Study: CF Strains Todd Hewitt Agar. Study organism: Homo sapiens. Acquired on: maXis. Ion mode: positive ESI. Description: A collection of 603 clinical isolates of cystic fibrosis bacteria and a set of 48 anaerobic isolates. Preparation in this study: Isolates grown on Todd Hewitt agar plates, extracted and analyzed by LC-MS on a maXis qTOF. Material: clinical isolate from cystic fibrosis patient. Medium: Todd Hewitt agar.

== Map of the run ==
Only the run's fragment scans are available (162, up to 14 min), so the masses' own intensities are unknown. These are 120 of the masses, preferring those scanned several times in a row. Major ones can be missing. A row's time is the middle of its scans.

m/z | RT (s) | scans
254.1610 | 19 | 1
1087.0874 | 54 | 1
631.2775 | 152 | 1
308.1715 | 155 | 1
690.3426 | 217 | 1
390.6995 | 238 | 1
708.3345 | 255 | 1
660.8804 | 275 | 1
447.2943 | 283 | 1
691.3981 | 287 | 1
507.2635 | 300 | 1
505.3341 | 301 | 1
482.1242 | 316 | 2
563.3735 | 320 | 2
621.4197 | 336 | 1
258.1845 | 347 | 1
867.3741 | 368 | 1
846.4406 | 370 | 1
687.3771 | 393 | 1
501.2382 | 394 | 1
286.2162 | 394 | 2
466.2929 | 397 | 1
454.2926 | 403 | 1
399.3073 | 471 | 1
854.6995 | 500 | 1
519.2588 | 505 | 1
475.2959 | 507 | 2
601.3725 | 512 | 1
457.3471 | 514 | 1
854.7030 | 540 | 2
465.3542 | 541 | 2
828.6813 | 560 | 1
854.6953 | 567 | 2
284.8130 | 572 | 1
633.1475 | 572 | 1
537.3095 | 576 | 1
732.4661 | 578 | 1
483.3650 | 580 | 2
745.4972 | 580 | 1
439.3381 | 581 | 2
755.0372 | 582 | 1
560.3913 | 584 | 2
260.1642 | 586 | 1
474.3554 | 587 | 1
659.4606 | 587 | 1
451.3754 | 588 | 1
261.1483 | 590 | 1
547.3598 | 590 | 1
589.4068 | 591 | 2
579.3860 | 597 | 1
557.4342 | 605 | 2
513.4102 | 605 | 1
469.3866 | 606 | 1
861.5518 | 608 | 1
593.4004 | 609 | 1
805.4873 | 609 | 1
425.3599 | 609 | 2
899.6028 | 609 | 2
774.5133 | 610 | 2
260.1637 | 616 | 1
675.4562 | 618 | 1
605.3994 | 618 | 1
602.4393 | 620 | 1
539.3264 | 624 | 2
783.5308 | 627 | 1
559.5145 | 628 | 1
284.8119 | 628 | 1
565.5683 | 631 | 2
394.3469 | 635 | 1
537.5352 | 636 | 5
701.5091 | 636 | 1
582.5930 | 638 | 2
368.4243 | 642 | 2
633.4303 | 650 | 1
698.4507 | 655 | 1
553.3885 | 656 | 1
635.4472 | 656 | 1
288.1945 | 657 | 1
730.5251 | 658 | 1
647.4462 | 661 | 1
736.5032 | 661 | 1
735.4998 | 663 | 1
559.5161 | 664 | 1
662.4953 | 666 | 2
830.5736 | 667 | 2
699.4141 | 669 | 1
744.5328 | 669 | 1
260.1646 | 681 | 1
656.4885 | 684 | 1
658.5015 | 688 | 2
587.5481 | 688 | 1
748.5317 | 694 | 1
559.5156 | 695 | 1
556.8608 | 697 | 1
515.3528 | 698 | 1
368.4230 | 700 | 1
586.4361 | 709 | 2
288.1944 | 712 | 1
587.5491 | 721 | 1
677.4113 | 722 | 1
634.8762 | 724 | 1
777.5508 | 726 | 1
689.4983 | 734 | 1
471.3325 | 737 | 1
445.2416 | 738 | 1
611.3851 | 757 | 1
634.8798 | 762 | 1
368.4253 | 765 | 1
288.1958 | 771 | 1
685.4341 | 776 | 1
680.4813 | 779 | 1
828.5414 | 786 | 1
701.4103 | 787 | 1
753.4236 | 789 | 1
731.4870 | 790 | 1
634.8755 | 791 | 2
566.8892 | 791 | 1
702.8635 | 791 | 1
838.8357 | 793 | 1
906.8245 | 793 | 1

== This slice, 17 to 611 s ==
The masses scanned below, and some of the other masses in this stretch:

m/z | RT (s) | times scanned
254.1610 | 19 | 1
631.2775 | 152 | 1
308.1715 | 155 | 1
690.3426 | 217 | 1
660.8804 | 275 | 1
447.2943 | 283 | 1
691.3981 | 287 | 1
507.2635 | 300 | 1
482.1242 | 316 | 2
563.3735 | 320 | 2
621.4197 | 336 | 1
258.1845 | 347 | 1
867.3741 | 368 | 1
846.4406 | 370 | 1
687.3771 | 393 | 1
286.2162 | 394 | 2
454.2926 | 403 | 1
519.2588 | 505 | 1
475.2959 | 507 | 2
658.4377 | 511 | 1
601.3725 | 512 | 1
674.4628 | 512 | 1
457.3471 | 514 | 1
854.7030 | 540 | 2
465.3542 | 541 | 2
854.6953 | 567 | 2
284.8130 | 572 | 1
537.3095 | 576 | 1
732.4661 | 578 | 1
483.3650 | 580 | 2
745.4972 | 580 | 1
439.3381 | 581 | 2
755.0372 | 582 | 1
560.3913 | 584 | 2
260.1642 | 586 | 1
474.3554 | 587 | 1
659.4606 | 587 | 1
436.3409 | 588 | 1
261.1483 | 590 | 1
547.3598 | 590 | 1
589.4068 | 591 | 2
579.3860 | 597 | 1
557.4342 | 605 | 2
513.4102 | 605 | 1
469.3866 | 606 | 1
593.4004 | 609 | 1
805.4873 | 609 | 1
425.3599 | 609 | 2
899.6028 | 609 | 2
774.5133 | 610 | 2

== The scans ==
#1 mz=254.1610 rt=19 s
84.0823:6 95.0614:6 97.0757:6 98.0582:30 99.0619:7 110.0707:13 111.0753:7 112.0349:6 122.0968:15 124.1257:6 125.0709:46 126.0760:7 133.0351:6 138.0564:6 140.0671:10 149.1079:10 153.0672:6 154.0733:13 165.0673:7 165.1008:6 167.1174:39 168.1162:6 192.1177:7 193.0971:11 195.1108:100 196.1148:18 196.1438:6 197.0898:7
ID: Assigned product ions: 167.1174 C9H15N2O+, 125.0709 C6H9N2O+, 122.0968 C8H12N+, 110.0707 C5H8N3+. Tentatively Verpacamide A, NC(N)=NCCCC1NC(=O)C2CCCN2C1=O or a related isomer (C11H19N5O2, [M+H]+).

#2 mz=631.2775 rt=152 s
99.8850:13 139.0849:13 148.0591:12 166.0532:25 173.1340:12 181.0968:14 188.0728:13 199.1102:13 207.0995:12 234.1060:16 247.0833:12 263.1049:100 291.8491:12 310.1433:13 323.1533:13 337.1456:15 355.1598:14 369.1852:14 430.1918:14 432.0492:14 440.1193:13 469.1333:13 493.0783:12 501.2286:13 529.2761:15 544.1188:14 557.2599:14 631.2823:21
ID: Best ion formula, uncertain: C26H43N6O10S+. A better scan would help confirm this.
Ranked candidates for C26H42N6O10S [M+H]+:
- CS(=O)CCC(NC(=O)C1CCCN1C(=O)C(CCC(=O)O)NC(=O)C(CCCCN)NC(=O)C1CCC(=O)N1)C(=O)O (in silico), p=14%
- not listed, p=86%

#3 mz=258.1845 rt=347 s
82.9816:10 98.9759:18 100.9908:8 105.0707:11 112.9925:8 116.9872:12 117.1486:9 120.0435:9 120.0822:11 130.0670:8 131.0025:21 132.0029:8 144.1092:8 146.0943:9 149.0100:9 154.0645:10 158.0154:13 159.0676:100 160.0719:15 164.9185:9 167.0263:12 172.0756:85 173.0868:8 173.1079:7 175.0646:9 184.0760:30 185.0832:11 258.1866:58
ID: Likely formula C17H23NO ([M+H]+, ion C17H24NO+). Class: Quinolines and derivatives.
Ranked candidates for C17H23NO [M+H]+:
- 2-n-octyl-4-hydroxyquinoline, CCCCCCCCc1cc(=O)c2ccccc2[nH]1, p=18%
- 2-(5-methylheptyl)-1H-quinolin-4-one, CCC(C)CCCCc1cc(=O)c2ccccc2[nH]1, p=8%
- 2-(6-methylheptyl)-1H-quinolin-4-one, CC(C)CCCCCc1cc(=O)c2ccccc2[nH]1, p=4%
- not listed, p=70%

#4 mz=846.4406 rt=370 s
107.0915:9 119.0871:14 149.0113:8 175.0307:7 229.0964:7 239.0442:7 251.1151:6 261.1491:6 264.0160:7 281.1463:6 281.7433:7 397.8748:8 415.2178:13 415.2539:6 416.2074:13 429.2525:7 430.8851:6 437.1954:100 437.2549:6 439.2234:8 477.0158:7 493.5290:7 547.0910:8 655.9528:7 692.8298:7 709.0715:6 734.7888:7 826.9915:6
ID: Best ion formula, uncertain: C48H64NO12+. Another ion of the same compound would help confirm this.

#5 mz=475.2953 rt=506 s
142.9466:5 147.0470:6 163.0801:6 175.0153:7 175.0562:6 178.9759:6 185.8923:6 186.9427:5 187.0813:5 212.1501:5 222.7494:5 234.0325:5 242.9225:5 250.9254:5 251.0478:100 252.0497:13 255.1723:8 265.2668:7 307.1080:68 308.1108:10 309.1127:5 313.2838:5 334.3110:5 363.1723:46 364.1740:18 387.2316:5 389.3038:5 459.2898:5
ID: Assigned product ions: 363.1723 C20H28O4P+, 307.1080 C16H20O4P+, 175.0153 C6H8O4P+. Best ion formula, uncertain: C28H44O4P+.

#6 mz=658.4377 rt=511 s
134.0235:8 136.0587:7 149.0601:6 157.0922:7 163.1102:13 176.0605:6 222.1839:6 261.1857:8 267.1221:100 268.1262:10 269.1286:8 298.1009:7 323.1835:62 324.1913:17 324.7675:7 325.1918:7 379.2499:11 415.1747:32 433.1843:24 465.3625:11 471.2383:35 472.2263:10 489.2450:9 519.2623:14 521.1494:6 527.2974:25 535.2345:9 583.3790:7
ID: Best ion formula, uncertain: C39H61O8+. The selected precursor is its M+1 isotope peak.

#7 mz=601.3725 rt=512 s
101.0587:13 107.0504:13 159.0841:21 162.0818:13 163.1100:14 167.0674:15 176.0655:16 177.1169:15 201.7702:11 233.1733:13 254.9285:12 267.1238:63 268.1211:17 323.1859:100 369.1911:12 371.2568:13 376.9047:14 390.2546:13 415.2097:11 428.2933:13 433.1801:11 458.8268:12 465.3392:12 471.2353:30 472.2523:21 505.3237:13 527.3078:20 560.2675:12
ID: Likely formula C35H52O8 ([M+H]+, ion C35H53O8+). A better scan would help confirm this.

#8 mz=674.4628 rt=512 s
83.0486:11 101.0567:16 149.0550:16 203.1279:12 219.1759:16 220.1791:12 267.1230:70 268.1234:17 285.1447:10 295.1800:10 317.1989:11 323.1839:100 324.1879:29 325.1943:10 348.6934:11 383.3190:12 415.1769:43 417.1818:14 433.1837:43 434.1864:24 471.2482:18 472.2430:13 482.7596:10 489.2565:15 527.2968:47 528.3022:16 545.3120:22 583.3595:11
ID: Best ion formula, uncertain: C39H64NO8+. Another ion of the same compound would help confirm this.

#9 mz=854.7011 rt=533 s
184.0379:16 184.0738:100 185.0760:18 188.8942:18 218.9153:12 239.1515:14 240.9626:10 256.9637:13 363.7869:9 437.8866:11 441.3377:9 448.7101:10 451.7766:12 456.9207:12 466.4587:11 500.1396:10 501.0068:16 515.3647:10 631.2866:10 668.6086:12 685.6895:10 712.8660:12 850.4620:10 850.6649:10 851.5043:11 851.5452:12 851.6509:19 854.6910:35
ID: Assigned product ions: 668.6086 C41H83NO3P+, 184.0379 C11H6NO2+. Level 3: PC O-42:3 | C50H96NO7P | [M+H]+. Sum composition; the individual chains are not resolved.

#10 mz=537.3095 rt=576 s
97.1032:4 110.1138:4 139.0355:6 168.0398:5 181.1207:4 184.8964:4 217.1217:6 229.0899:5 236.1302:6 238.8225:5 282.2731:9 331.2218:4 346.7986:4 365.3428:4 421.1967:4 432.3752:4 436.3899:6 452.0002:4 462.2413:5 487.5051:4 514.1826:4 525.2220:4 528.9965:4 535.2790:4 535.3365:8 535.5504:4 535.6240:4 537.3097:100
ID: Best ion formula, uncertain: C31H47NaO4P+. Another ion of the same compound would help confirm this.

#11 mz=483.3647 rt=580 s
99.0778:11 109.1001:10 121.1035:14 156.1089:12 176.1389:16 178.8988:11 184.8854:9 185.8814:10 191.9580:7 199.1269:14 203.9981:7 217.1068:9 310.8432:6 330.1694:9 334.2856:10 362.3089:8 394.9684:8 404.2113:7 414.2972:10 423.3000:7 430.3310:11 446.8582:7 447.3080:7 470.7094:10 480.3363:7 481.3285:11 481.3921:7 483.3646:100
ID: Best ion formula, uncertain: C26H52NaO6+. Another ion of the same compound would help confirm this.

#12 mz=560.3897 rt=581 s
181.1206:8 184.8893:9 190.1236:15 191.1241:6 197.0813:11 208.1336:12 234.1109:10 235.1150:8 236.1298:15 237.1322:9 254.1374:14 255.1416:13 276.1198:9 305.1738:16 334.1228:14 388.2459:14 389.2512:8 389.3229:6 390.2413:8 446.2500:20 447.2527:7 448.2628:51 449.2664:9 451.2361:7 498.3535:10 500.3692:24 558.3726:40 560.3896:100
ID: Likely formula C31H55NO6 ([M+Na]+, ion C31H55NNaO6+). A better scan would help confirm this.

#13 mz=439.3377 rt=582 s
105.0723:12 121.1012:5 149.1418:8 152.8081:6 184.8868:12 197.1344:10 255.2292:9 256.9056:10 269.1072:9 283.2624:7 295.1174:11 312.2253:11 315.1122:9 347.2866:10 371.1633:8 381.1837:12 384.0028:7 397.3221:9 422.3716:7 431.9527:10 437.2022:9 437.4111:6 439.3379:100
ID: Best ion formula, uncertain: C24H48NaO5+. Another ion of the same compound would help confirm this.

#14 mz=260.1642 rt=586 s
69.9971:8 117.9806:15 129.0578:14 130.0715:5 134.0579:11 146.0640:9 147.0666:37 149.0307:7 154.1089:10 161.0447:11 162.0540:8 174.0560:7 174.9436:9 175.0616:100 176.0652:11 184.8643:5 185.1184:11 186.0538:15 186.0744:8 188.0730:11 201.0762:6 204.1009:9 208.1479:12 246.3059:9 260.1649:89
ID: [M+H]+ of C16H21NO2; best candidate, uncertain: 2-heptyl-3-hydroxy-4(1H)-Quinolone, CCCCCCCc1nc2ccccc2c(O)c1O.
Ranked candidates for C16H21NO2 [M+H]+:
- 2-heptyl-3-hydroxy-4(1H)-Quinolone, CCCCCCCc1nc2ccccc2c(O)c1O, p=57%
- not listed, p=43%

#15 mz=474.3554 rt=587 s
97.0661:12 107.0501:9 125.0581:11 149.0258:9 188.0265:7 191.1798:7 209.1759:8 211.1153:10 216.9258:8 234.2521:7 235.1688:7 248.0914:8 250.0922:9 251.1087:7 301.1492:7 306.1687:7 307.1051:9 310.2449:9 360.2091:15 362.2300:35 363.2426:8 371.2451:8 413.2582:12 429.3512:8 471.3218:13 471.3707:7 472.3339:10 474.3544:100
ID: Best ion formula, uncertain: C29H48NO4+. A better scan would help confirm this.

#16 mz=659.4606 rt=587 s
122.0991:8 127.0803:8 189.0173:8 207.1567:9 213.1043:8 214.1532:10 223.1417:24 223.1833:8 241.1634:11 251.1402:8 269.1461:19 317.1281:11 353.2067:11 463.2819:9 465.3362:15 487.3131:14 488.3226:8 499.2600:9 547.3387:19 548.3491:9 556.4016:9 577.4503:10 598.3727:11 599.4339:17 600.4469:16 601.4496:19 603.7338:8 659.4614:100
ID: Likely formula C36H64N2O7 ([M+Na]+, ion C36H64N2NaO7+). A better scan would help confirm this.

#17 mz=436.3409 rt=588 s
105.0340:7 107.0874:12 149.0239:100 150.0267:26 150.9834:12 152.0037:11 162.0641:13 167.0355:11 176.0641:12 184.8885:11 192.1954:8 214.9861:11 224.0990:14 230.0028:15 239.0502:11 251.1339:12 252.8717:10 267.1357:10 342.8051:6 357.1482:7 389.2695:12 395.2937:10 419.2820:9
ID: Assigned ions: 149.0239 C8H5O3+, 105.0340 C7H5O+. Best ion formula, uncertain: C26H46NO4+. Some main peaks are unassigned, so the spectrum may be mixed.

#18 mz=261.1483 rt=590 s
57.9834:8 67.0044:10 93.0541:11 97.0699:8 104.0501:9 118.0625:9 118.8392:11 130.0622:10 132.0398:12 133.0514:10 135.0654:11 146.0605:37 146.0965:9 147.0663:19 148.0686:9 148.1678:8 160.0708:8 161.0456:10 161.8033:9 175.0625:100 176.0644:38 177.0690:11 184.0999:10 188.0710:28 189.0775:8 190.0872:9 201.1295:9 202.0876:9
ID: Best ion formula, uncertain: C16H21O3+. Some main peaks are unassigned, so the spectrum may be mixed.

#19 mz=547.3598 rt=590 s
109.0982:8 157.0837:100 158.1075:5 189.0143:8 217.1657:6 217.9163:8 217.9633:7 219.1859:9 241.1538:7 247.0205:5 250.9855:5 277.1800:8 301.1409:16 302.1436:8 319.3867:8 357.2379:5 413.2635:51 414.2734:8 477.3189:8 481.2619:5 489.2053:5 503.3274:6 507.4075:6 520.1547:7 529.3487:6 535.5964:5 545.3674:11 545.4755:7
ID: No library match. No confident formula.

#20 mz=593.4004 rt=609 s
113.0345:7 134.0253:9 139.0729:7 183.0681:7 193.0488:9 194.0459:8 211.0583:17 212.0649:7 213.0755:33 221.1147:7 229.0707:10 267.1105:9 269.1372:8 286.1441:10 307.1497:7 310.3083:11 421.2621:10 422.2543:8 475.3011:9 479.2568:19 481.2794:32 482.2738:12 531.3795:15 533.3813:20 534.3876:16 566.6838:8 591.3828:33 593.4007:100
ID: [M+Na]+ of C32H58O8; best candidate, uncertain: tris(2-ethylhexyl) 2-acetyloxypropane-1,2,3-tricarboxylate, CCCCC(CC)COC(=O)CC(CC(=O)OCC(CC)CCCC)(OC(C)=O)C(=O)OCC(CC)CCCC. A better scan would help confirm this.
Ranked candidates for C32H58O8 [M+Na]+:
- tris(2-ethylhexyl) 2-acetyloxypropane-1,2,3-tricarboxylate, CCCCC(CC)COC(=O)CC(CC(=O)OCC(CC)CCCC)(OC(C)=O)C(=O)OCC(CC)CCCC, p=57%
- not listed, p=43%

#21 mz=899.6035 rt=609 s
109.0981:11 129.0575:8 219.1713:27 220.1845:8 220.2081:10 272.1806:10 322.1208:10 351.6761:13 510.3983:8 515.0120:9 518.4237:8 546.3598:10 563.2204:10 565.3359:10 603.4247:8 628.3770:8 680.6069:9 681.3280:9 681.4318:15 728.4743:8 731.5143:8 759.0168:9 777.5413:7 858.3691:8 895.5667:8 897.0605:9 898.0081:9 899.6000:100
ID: Best ion formula, uncertain: C56H83O9+. Another ion of the same compound would help confirm this.

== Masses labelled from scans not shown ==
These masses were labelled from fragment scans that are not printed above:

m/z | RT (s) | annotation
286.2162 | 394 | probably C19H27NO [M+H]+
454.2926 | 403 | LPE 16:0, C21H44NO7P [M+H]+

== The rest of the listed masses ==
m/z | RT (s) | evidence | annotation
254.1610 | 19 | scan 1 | tentatively Verpacamide A or an isomer, C11H19N5O2 [M+H]+
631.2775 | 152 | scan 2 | tentatively C26H43N6O10S+
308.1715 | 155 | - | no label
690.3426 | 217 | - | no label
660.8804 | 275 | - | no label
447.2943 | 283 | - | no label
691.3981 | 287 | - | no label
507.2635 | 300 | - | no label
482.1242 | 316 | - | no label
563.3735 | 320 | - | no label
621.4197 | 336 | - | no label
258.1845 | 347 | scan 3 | probably C17H23NO [M+H]+
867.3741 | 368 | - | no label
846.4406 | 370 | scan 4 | tentatively C48H64NO12+
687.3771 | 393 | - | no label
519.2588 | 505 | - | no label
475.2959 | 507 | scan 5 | tentatively C28H44O4P+
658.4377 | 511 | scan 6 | perhaps an isotope peak of C39H61O8+
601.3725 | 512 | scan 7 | probably C35H52O8 [M+H]+
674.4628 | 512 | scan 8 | tentatively C39H64NO8+
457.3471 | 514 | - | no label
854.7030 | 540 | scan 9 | PC O-42:3, C50H96NO7P [M+H]+
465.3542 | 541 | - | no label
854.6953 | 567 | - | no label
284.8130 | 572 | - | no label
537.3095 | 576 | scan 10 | tentatively C31H47NaO4P+
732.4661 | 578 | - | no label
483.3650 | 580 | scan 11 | tentatively C26H52NaO6+
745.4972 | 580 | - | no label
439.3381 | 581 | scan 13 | tentatively C24H48NaO5+
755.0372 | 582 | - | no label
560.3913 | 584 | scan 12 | probably C31H55NO6 [M+Na]+
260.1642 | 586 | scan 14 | tentatively 2-heptyl-3-hydroxy-4(1H)-Quinolone, C16H21NO2 [M+H]+
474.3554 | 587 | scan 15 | tentatively C29H48NO4+
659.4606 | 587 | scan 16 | probably C36H64N2O7 [M+Na]+
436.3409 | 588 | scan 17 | tentatively C26H46NO4+ (the spectrum may be mixed)
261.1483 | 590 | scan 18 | tentatively C16H21O3+ (the spectrum may be mixed)
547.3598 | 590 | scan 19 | no label
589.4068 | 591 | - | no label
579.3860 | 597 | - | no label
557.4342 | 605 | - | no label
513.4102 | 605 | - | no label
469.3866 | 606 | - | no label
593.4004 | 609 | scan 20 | tentatively tris(2-ethylhexyl) 2-acetyloxypropane-1,2,3-tricarboxylate, C32H58O8 [M+Na]+, usually a lab contaminant
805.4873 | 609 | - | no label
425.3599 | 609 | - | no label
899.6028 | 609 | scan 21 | tentatively C56H83O9+
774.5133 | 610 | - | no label